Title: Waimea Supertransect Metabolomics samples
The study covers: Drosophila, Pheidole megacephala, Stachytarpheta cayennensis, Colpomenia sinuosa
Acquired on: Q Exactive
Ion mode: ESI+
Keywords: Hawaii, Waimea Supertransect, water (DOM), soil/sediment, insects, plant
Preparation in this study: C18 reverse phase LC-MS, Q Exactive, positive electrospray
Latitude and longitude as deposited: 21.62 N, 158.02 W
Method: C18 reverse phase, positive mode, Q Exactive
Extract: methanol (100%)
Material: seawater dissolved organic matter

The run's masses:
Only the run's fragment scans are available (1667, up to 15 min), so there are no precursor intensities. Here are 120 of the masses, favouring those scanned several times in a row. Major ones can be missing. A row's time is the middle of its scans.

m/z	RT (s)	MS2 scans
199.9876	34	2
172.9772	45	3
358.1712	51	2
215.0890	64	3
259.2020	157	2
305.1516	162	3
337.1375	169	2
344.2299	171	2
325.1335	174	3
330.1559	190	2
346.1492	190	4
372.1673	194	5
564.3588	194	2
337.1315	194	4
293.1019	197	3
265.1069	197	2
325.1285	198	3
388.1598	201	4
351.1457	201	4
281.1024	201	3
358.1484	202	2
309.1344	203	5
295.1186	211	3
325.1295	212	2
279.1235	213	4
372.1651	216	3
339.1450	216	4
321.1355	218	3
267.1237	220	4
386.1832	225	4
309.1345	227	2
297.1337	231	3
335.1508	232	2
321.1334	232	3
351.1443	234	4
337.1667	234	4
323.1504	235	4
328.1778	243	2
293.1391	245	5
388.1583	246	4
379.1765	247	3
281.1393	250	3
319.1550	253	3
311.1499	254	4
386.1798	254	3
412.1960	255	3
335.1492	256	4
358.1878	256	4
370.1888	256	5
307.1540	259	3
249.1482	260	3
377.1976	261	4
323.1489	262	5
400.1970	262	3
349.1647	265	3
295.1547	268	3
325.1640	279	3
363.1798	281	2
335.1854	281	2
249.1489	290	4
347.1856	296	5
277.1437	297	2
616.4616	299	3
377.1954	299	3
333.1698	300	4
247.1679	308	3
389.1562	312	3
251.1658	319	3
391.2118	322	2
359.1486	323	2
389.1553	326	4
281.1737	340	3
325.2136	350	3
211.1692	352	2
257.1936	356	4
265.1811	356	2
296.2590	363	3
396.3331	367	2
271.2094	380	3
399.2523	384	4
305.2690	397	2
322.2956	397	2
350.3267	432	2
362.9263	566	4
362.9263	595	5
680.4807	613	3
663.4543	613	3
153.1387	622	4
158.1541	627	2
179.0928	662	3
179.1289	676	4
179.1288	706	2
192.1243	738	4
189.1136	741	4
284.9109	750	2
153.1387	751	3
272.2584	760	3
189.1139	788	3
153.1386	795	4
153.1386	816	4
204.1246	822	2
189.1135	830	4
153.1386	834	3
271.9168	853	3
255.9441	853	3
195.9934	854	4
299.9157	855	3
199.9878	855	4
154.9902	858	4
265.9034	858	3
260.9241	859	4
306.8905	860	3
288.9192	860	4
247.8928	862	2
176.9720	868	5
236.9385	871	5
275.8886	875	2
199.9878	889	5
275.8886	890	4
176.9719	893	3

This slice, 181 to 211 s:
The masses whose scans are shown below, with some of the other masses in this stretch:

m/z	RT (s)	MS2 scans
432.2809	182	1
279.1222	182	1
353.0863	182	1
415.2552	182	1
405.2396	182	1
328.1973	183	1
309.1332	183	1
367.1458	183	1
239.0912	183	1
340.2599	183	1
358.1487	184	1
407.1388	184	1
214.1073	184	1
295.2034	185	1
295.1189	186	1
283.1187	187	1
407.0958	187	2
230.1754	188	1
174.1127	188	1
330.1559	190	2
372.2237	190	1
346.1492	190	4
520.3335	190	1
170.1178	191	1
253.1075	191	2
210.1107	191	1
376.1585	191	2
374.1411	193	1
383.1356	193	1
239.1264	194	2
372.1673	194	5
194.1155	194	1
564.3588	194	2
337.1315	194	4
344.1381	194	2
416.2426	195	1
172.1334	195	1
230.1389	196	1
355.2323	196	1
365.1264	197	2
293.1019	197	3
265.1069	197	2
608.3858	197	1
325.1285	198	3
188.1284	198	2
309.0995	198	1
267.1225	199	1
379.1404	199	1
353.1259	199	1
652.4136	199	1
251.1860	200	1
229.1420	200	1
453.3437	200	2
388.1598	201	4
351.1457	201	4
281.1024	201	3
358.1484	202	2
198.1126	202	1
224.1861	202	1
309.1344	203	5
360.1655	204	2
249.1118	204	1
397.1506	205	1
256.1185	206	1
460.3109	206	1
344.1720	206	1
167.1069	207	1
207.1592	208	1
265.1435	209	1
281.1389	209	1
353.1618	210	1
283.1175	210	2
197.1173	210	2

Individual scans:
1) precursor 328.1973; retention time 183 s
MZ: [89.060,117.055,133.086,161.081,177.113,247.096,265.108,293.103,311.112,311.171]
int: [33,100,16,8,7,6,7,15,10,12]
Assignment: Tentatively COC(=O)COCCOCCOCCOCCOCCO or a related isomer (C13H26O8, [M+NH4]+).
Possible structures for C13H26O8 [M+NH4]+ (probability): COC(=O)COCCOCCOCCOCCOCCO, p=0.24 | something else, p=0.76
Assigned peaks: 89.060 C4H9O2+ | 117.055 C5H9O3+ | 133.086 C6H13O3+ | 161.081 C7H13O4+ | 177.113 C8H17O4+ | 311.171 C13H27O8+ (loss of NH3)

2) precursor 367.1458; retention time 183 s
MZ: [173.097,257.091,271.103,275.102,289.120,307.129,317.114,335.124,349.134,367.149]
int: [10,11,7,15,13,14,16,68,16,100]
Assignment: Likely metal adduct ion.

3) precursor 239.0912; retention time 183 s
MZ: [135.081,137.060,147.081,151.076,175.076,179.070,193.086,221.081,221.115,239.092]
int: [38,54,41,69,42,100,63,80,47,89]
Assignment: Ion C12H15O5+, likely [M+H]+ of C12H14O5; structure open.
Possible structures for C12H14O5 [M+H]+ (probability): 3,4-dimethyl-5-carboxyethyl-2-furanacrylic acid, Cc1c(C=CC(=O)O)oc(CCC(=O)O)c1C, p=0.05 | CC1=CC(=O)C(CC(=O)O)(CC(=O)O)C(C)=C1, p=0.04 | 3-(4-methoxyphenyl)pentanedioic acid, COc1ccc(C(CC(=O)O)CC(=O)O)cc1, p=0.04 | something else, p=0.87
Assigned peaks: 135.081 C9H11O+ | 137.060 C8H9O2+ | 147.081 C10H11O+ (loss of C2H4O4) | 151.076 C9H11O2+ (loss of C3H4O3) | 175.076 C11H11O2+ (loss of CH2O2 + H2O) | 193.086 C11H13O3+ (loss of CH2O2) | 221.081 C12H13O4+ (loss of H2O) | 239.092 precursor

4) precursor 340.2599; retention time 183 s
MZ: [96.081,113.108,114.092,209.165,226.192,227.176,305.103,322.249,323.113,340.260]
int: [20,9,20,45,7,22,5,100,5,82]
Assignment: Tentatively O=C1CCCCCNC(=O)CCCCCNC(=O)CCCCCN1 (C18H33N3O3, [M+H]+). Class: Lactams.
Possible structures (probability): O=C1CCCCCNC(=O)CCCCCNC(=O)CCCCCN1 as [M+H]+, p=0.68 | 6-[6-(6-aminohexanoylamino)hexanoylamino]hexanoic acid, NCCCCCC(=O)NCCCCCC(=O)NCCCCCC(=O)O as [M+H-H2O]+, p=0.03 | something else, p=0.29
Assigned peaks: 96.081 C6H10N+ | 113.108 C6H13N2+ | 114.092 C6H12NO+ | 209.165 C12H21N2O+ | 226.192 C12H24N3O+ | 227.176 C12H23N2O2+ | 322.249 C18H32N3O2+ (loss of H2O) | 340.260 precursor

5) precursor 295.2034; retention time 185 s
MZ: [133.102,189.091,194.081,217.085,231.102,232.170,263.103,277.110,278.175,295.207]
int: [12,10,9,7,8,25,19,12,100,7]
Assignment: Ion formula C16H27N2O3+; adduct and structure open.
Assigned peaks: 133.102 C10H13+ | 194.081 C10H12NO3+ | 232.170 C15H22NO+ (loss of CH5NO2) | 278.175 C16H24NO3+ (loss of NH3)

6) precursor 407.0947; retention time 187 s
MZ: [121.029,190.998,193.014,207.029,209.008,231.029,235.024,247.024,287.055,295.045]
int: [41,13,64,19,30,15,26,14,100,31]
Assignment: Likely metal adduct ion.

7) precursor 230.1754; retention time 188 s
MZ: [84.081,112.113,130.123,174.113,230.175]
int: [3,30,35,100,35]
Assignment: Likely Icaridin, CCC(C)OC(=O)N1CCCCC1CCO (C12H23NO3, [M+H]+). Class: Piperidines.
Possible structures for C12H23NO3 [M+H]+ (probability): Icaridin, CCC(C)OC(=O)N1CCCCC1CCO, p=0.81 | something else, p=0.19
Assigned peaks: 112.113 C7H14N+ | 130.123 C7H16NO+ | 174.113 C8H16NO3+ (loss of C4H8) | 230.175 precursor

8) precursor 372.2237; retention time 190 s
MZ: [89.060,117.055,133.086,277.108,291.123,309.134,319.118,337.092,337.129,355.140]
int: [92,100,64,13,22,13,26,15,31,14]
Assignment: Tentatively COC(=O)COCCOCCOCCOCCOCCOCCO or a related isomer (C15H30O9, [M+NH4]+). Class: Carboxylic acids and derivatives.
Possible structures for C15H30O9 [M+NH4]+ (probability): COC(=O)COCCOCCOCCOCCOCCOCCO, p=0.16 | O=C(O)CCOCCOCCOCCOCCOCCOCCO, p=0.04 | something else, p=0.80
Assigned peaks: 89.060 C4H9O2+ | 117.055 C5H9O3+ | 133.086 C6H13O3+

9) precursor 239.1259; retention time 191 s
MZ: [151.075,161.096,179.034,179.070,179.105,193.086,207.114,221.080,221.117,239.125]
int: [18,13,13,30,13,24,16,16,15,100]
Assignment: Ion formula probably C11H20NaO4+. The call may need more than this one scan.

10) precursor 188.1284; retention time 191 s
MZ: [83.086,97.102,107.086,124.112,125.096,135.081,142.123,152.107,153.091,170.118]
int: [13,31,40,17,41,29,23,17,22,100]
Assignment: Tentatively 9-amino-9-oxononanoic acid, NC(=O)CCCCCCCC(=O)O (C9H17NO3, [M+H]+). Class: Fatty Acyls.
Possible structures for C9H17NO3 [M+H]+ (probability): 9-amino-9-oxononanoic acid, NC(=O)CCCCCCCC(=O)O, p=0.53 | 8-amino-7-oxononanoic acid, CC(N)C(=O)CCCCCC(=O)O, p=0.07 | 8-amino-2-methyl-8-oxooctanoic acid, CC(CCCCCC(N)=O)C(=O)O, p=0.05 | something else, p=0.35
Assigned peaks: 83.086 C6H11+ | 97.102 C7H13+ (loss of C2H5NO3) | 107.086 C8H11+ | 124.112 C8H14N+ (loss of CH2O2 + H2O) | 125.096 C8H13O+ (loss of CH5NO2) | 135.081 C9H11O+ (loss of 2 H2O + NH3) | 142.123 C8H16NO+ (loss of CH2O2) | 152.107 C9H14NO+ (loss of 2 H2O) | 153.091 C9H13O2+ (loss of H2O + NH3) | 170.118 C9H16NO2+ (loss of H2O)

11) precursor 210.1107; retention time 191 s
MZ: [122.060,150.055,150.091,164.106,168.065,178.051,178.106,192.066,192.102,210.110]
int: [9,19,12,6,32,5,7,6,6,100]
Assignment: Ion formula C9H17NNaO3+; adduct and structure open. Another ion of the same compound would help confirm this.

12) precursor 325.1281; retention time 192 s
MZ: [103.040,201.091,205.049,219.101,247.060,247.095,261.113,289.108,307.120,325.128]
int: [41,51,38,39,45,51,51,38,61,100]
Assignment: Ion C16H21O7+, likely [M+H]+ of C16H20O7; structure open.
Assigned peaks: 103.040 C4H7O3+ | 201.091 C13H13O2+ | 205.049 C11H9O4+ | 261.113 C15H17O4+ (loss of CH2O2 + H2O) | 289.108 C16H17O5+ (loss of 2 H2O) | 307.120 C16H19O6+ (loss of H2O) | 325.128 precursor

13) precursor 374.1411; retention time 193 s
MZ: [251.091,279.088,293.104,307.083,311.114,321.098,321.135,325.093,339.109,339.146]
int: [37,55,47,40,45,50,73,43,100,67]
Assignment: Ion formula probably C14H25NNaO9+. Another ion of the same compound would help confirm this.

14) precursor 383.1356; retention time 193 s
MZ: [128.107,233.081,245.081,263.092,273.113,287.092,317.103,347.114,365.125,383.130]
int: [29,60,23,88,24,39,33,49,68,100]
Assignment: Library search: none. Ranked ion formulas (unconfirmed): C19H19N4O5+ 0.54. Top candidate: [M+H]+ of C19H18N4O5. Assuming C19H19N4O5+: fragments: 365.125 C19H17N4O4+, 347.114 C19H15N4O3+, 317.103 C18H13N4O2+, 263.092 C14H15O5+, 245.081 C14H13O4+, 233.081 C13H13O4+.

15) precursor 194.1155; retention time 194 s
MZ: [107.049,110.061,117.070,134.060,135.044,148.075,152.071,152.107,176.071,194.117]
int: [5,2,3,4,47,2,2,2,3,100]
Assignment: Ion formula C9H17NNaO2+; adduct and structure open. Another ion of the same compound would help confirm this.

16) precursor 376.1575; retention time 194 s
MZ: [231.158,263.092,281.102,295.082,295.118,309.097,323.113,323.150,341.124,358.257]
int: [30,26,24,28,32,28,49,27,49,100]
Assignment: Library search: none. Formula: undetermined.

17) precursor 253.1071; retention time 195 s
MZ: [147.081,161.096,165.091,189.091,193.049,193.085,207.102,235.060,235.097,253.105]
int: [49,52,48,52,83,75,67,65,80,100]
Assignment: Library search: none. Formula: undetermined. Neutral losses: H2O to 235.097, CH2O2 to 207.102, C2H4O2 to 193.085, CH2O2 + H2O to 189.091.

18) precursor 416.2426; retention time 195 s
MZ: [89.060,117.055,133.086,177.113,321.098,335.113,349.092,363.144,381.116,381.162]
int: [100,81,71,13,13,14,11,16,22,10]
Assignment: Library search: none. Ranked ion formulas (unconfirmed): C24H34NO5+ 0.44. By mass alone: 117.055 C5H9O3+, 89.060 C4H9O2+. Commonly read as 89.060 (polyethylene glycol unit), though other structures fit.

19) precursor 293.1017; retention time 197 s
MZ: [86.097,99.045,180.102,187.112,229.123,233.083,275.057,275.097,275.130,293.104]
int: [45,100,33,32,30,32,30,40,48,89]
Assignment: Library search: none. Formula: undetermined. By mass alone: 99.045 C5H7O2+, 86.097 C5H12N+. Commonly read as 86.097 (leucine or isoleucine immonium), though other structures fit.

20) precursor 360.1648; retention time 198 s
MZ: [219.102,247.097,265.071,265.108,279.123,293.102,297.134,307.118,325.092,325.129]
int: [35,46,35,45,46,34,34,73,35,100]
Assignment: Ion C16H26NO8+, likely [M+NH4]+ of C16H22O8; structure open.
Assigned peaks: 219.102 C13H15O3+ | 247.097 C14H15O4+ | 265.071 C13H13O6+ | 265.108 C14H17O5+ | 279.123 C15H19O5+ | 293.102 C15H17O6+ | 297.134 C15H21O6+ (loss of CH5NO2) | 307.118 C16H19O6+ (loss of 2 H2O + NH3) | 325.129 C16H21O7+ (loss of H2O + NH3)

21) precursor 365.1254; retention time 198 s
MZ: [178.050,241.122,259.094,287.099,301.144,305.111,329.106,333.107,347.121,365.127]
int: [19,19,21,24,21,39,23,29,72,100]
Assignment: Ion formula probably C19H17N4O4+.
Possible structures for C19H16N4O4 [M+H]+ (probability): O=C(O)CCc1[nH]nc(-c2ccc(O)cc2O)c1-c1nc2ccccc2[nH]1, p=0.38 | Cc1cc(Nc2ccccc2C(=O)O)nc(Nc2ccccc2C(=O)O)n1, p=0.03 | something else, p=0.59
Assigned peaks: 178.050 C9H8NO3+ | 329.106 C19H13N4O2+ (loss of 2 H2O) | 365.127 precursor

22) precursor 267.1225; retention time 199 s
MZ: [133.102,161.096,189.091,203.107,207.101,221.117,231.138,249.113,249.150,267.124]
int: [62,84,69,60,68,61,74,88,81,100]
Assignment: Ion formula C14H19O5+; adduct and structure open.
Assigned peaks: 133.102 C10H13+ | 161.096 C11H13O+ | 189.091 C12H13O2+ (loss of C2H6O3) | 203.107 C13H15O2+ (loss of CH2O2 + H2O) | 249.113 C14H17O4+ (loss of H2O) | 267.124 precursor

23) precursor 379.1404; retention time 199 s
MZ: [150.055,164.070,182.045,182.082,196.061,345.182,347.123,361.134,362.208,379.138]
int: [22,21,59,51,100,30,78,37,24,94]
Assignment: Reads as calcium adduct ion (CaC15H30NO5Cl+).

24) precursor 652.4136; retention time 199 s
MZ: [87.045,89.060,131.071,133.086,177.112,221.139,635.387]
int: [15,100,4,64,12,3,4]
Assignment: C28H58O15, [M+NH4]+: HO-PEG14-OH or an isomer (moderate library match). C(COCCOCCOCCO)OCCOCCOCCOCCOCCOCCOCCOCCOCCOCCO.
Assigned peaks: 87.045 C4H7O2+ | 89.060 C4H9O2+ | 131.071 C6H11O3+ | 133.086 C6H13O3+ | 177.112 C8H17O4+ | 221.139 C10H21O5+ | 635.387 C28H59O15+ (loss of NH3)

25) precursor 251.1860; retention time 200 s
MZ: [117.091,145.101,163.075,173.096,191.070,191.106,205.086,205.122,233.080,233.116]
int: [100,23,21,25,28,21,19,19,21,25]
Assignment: Ion formula C12H27O5+; adduct and structure open. This scan alone may not settle the call. Much of the strong signal is not assigned to this ion.

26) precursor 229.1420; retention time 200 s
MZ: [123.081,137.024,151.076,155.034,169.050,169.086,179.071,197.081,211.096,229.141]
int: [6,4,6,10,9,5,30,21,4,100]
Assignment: Ion formula probably C10H22NaO4+. Another ion of the same compound would help confirm this.

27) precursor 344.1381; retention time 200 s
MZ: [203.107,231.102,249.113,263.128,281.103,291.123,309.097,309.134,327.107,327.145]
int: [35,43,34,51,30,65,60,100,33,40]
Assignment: Likely metal adduct ion.

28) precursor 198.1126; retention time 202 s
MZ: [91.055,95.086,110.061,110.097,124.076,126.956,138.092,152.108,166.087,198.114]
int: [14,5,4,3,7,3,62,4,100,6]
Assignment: Ion formula C10H16NO3+; adduct and structure open.
Assigned peaks: 91.055 C7H7+ | 95.086 C7H11+ | 124.076 C7H10NO+ (loss of C3H6O2) | 138.092 C8H12NO+ (loss of C2H4O2) | 166.087 C9H12NO2+ (loss of CH4O) | 198.114 precursor

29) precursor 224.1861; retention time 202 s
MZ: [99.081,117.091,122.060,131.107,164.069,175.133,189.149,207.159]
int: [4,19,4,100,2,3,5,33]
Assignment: Ion C10H26NO4+, likely [M+NH4]+ of C10H22O4; structure open. Class: Organooxygen compounds.
Possible structures for C10H22O4 [M+NH4]+ (probability): COCC(C)OCC(C)OCC(C)O, p=0.08 | 3-[3-(3-methoxypropoxy)propoxy]propan-1-ol, COCCCOCCCOCCCO, p=0.07 | 1-[1-(2-methoxypropoxy)propan-2-yloxy]propan-2-ol, COC(C)COCC(C)OCC(C)O, p=0.07 | 1-[2-(2-methoxypropoxy)propoxy]propan-2-ol, COC(C)COC(C)COCC(C)O, p=0.03 | something else, p=0.75
Assigned peaks: 99.081 C6H11O+ | 117.091 C6H13O2+ | 131.107 C7H15O2+ | 189.149 C10H21O3+ (loss of H2O + NH3) | 207.159 C10H23O4+ (loss of NH3)

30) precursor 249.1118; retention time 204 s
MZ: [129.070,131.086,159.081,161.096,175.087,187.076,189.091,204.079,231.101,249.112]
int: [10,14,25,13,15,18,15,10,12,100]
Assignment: Ion formula C14H17O4+; adduct and structure open.
Assigned peaks: 129.070 C10H9+ | 131.086 C10H11+ | 159.081 C11H11O+ (loss of C3H6O3) | 161.096 C11H13O+ (loss of C3H4O3) | 187.076 C12H11O2+ (loss of C2H6O2) | 189.091 C12H13O2+ (loss of C2H4O2) | 204.079 C12H12O3+• | 249.112 precursor

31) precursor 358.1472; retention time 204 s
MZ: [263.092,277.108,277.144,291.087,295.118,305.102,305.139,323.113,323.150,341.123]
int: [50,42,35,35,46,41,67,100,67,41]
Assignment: Ion C16H24NO8+, likely [M+NH4]+ of C16H20O8; structure open.
Assigned peaks: 263.092 C14H15O5+ | 277.108 C15H17O5+ | 291.087 C15H15O6+ | 295.118 C15H19O6+ (loss of CH5NO2) | 305.102 C16H17O6+ (loss of 2 H2O + NH3) | 323.113 C16H19O7+ (loss of H2O + NH3) | 341.123 C16H21O8+ (loss of NH3)

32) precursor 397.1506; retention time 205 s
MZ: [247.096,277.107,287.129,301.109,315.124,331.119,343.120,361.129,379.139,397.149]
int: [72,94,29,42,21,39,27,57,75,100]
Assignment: Ion C19H25O9+, likely [M+H]+ of C19H24O9; structure open.
Possible structures for C19H24O9 [M+H]+ (probability): 8-C-Glucosyl-(R)-aloesol, Cc1cc(O)c(C2OC(CO)C(O)C(O)C2O)c2oc(CC(C)O)cc(=O)c12, p=0.09 | 8-Glucosyl-5,7-dihydroxy-2-(1-methylpropyl)chromone, CCC(C)c1cc(=O)c2c(O)cc(O)c(C3OC(CO)C(O)C(O)C3O)c2o1, p=0.03 | something else, p=0.88
Assigned peaks: 247.096 C14H15O4+ | 277.107 C15H17O5+ | 287.129 C17H19O4+ | 301.109 C17H17O5+ | 315.124 C18H19O5+ | 331.119 C18H19O6+ | 343.120 C19H19O6+ (loss of 3 H2O) | 361.129 C19H21O7+ (loss of 2 H2O) | 379.139 C19H23O8+ (loss of H2O) | 397.149 precursor

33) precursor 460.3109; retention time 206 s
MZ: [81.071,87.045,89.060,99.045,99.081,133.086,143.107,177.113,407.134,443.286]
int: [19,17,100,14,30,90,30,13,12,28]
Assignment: Ion C20H46NO10+, likely [M+NH4]+ of C20H42O10; structure open. This scan alone may not settle the call.
Assigned peaks: 81.071 C6H9+ | 87.045 C4H7O2+ | 89.060 C4H9O2+ | 99.045 C5H7O2+ | 99.081 C6H11O+ | 133.086 C6H13O3+ | 143.107 C8H15O2+ | 177.113 C8H17O4+ | 443.286 C20H43O10+ (loss of NH3)

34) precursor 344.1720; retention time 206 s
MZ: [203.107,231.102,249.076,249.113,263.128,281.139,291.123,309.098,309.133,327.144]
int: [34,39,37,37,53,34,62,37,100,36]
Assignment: Ion C16H26NO7+, likely [M+NH4]+ of C16H22O7; structure open.
Assigned peaks: 203.107 C13H15O2+ | 231.102 C14H15O3+ | 249.076 C13H13O5+ | 249.113 C14H17O4+ | 263.128 C15H19O4+ | 281.139 C15H21O5+ (loss of CH5NO2) | 291.123 C16H19O5+ (loss of 2 H2O + NH3) | 309.133 C16H21O6+ (loss of H2O + NH3) | 327.144 C16H23O7+ (loss of NH3)

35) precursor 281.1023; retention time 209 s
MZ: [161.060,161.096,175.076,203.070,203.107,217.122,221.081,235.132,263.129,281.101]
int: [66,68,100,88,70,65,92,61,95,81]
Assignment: Ion formula C14H17O6+; adduct and structure open.
Assigned peaks: 161.060 C10H9O2+ | 161.096 C11H13O+ | 175.076 C11H11O2+ | 203.070 C12H11O3+ (loss of C2H6O3) | 203.107 C13H15O2+ (loss of CH2O4) | 221.081 C12H13O4+ (loss of C2H4O2) | 281.101 precursor

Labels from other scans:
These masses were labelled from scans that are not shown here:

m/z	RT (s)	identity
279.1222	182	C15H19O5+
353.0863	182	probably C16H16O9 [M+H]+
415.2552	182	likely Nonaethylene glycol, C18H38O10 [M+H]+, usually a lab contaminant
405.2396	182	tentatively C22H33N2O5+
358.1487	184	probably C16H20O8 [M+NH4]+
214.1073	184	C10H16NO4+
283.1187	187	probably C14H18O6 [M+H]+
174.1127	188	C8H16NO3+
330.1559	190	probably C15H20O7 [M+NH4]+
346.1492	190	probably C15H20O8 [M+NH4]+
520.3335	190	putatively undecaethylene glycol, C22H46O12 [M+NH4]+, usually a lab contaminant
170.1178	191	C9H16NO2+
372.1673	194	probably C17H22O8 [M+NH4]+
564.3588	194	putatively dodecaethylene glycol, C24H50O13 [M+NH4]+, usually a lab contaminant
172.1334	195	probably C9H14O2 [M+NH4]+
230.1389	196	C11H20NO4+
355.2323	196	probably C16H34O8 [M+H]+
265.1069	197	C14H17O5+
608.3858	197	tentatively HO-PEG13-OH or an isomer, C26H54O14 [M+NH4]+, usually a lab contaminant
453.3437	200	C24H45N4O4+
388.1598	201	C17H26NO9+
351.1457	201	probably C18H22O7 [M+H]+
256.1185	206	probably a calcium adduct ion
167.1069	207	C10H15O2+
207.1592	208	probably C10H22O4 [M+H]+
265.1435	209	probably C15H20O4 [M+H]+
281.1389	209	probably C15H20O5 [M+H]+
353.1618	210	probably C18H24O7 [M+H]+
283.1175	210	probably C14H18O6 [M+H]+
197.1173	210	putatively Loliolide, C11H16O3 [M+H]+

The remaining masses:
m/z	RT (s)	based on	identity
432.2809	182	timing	probably [M+NH4]+ of the molecule that gives 415.2552 (likely Nonaethylene glycol), usually a lab contaminant
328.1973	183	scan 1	tentatively COC(=O)COCCOCCOCCOCCOCCO or an isomer, C13H26O8 [M+NH4]+, usually a lab contaminant
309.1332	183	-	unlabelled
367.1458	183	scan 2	probably a metal adduct ion
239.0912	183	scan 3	probably C12H14O5 [M+H]+
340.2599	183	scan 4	tentatively O=C1CCCCCNC(=O)CCCCCNC(=O)CCCCCN1, C18H33N3O3 [M+H]+, usually a lab contaminant
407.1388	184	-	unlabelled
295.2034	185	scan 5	C16H27N2O3+
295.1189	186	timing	probably [M+H-H2O]+ of the molecule that gives 330.1559 (C15H20O7)
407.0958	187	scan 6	probably a metal adduct ion
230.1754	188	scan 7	likely Icaridin, C12H23NO3 [M+H]+
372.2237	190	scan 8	tentatively COC(=O)COCCOCCOCCOCCOCCOCCO or an isomer, C15H30O9 [M+NH4]+, usually a lab contaminant
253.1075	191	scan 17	unlabelled
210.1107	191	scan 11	probably C9H17NNaO3+
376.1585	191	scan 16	unlabelled
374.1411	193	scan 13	tentatively C14H25NNaO9+
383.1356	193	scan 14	unlabelled
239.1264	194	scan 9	tentatively C11H20NaO4+
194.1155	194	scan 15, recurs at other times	probably C9H17NNaO2+ (perhaps background, or a peak's tail)
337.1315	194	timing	probably [M+H-H2O]+ of the molecule that gives 372.1673 (C17H22O8)
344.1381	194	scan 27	probably a metal adduct ion
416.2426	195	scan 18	unlabelled
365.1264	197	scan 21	tentatively C19H17N4O4+
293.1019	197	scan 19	unlabelled
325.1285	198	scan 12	probably C16H20O7 [M+H]+
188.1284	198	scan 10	tentatively 9-amino-9-oxononanoic acid, C9H17NO3 [M+H]+
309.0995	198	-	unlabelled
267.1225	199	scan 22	C14H19O5+
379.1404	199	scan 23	probably a calcium adduct ion
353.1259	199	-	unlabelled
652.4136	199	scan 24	tentatively HO-PEG14-OH or an isomer, C28H58O15 [M+NH4]+, usually a lab contaminant
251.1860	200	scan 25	probably C12H27O5+ (the spectrum may be mixed)
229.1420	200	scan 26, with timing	probably [M+Na]+ of the molecule that gives 224.1861 (C10H22O4)
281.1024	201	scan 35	C14H17O6+
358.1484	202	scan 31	probably C16H20O8 [M+NH4]+
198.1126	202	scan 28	C10H16NO3+
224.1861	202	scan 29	probably C10H22O4 [M+NH4]+
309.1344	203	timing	probably [M+H-H2O]+ of the molecule that gives 344.1720 (C16H22O7)
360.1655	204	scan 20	probably C16H22O8 [M+NH4]+
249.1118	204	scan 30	C14H17O4+
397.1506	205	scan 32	probably C19H24O9 [M+H]+
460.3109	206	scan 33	probably C20H42O10 [M+NH4]+, in a PEG-type series, so probably a contaminant
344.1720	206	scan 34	probably C16H22O7 [M+NH4]+

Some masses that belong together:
- At 182 s, 2 masses probably come from one molecule, likely Nonaethylene glycol (C18H38O10), usually a lab contaminant: 415.2552 [M+H]+ and 432.2809 [M+NH4]+.
- At 190 s, 2 masses probably come from one molecule, C15H20O7: 330.1559 [M+NH4]+ and 295.1189 [M+H-H2O]+.
- At 194 s, 2 masses probably come from one molecule, C17H22O8: 372.1673 [M+NH4]+ and 337.1315 [M+H-H2O]+.
- At 202 s, 2 masses probably come from one molecule, C10H22O4: 224.1861 [M+NH4]+ and 229.1420 [M+Na]+.
- At 206 s, 2 masses probably come from one molecule, C16H22O7: 344.1720 [M+NH4]+ and 309.1344 [M+H-H2O]+.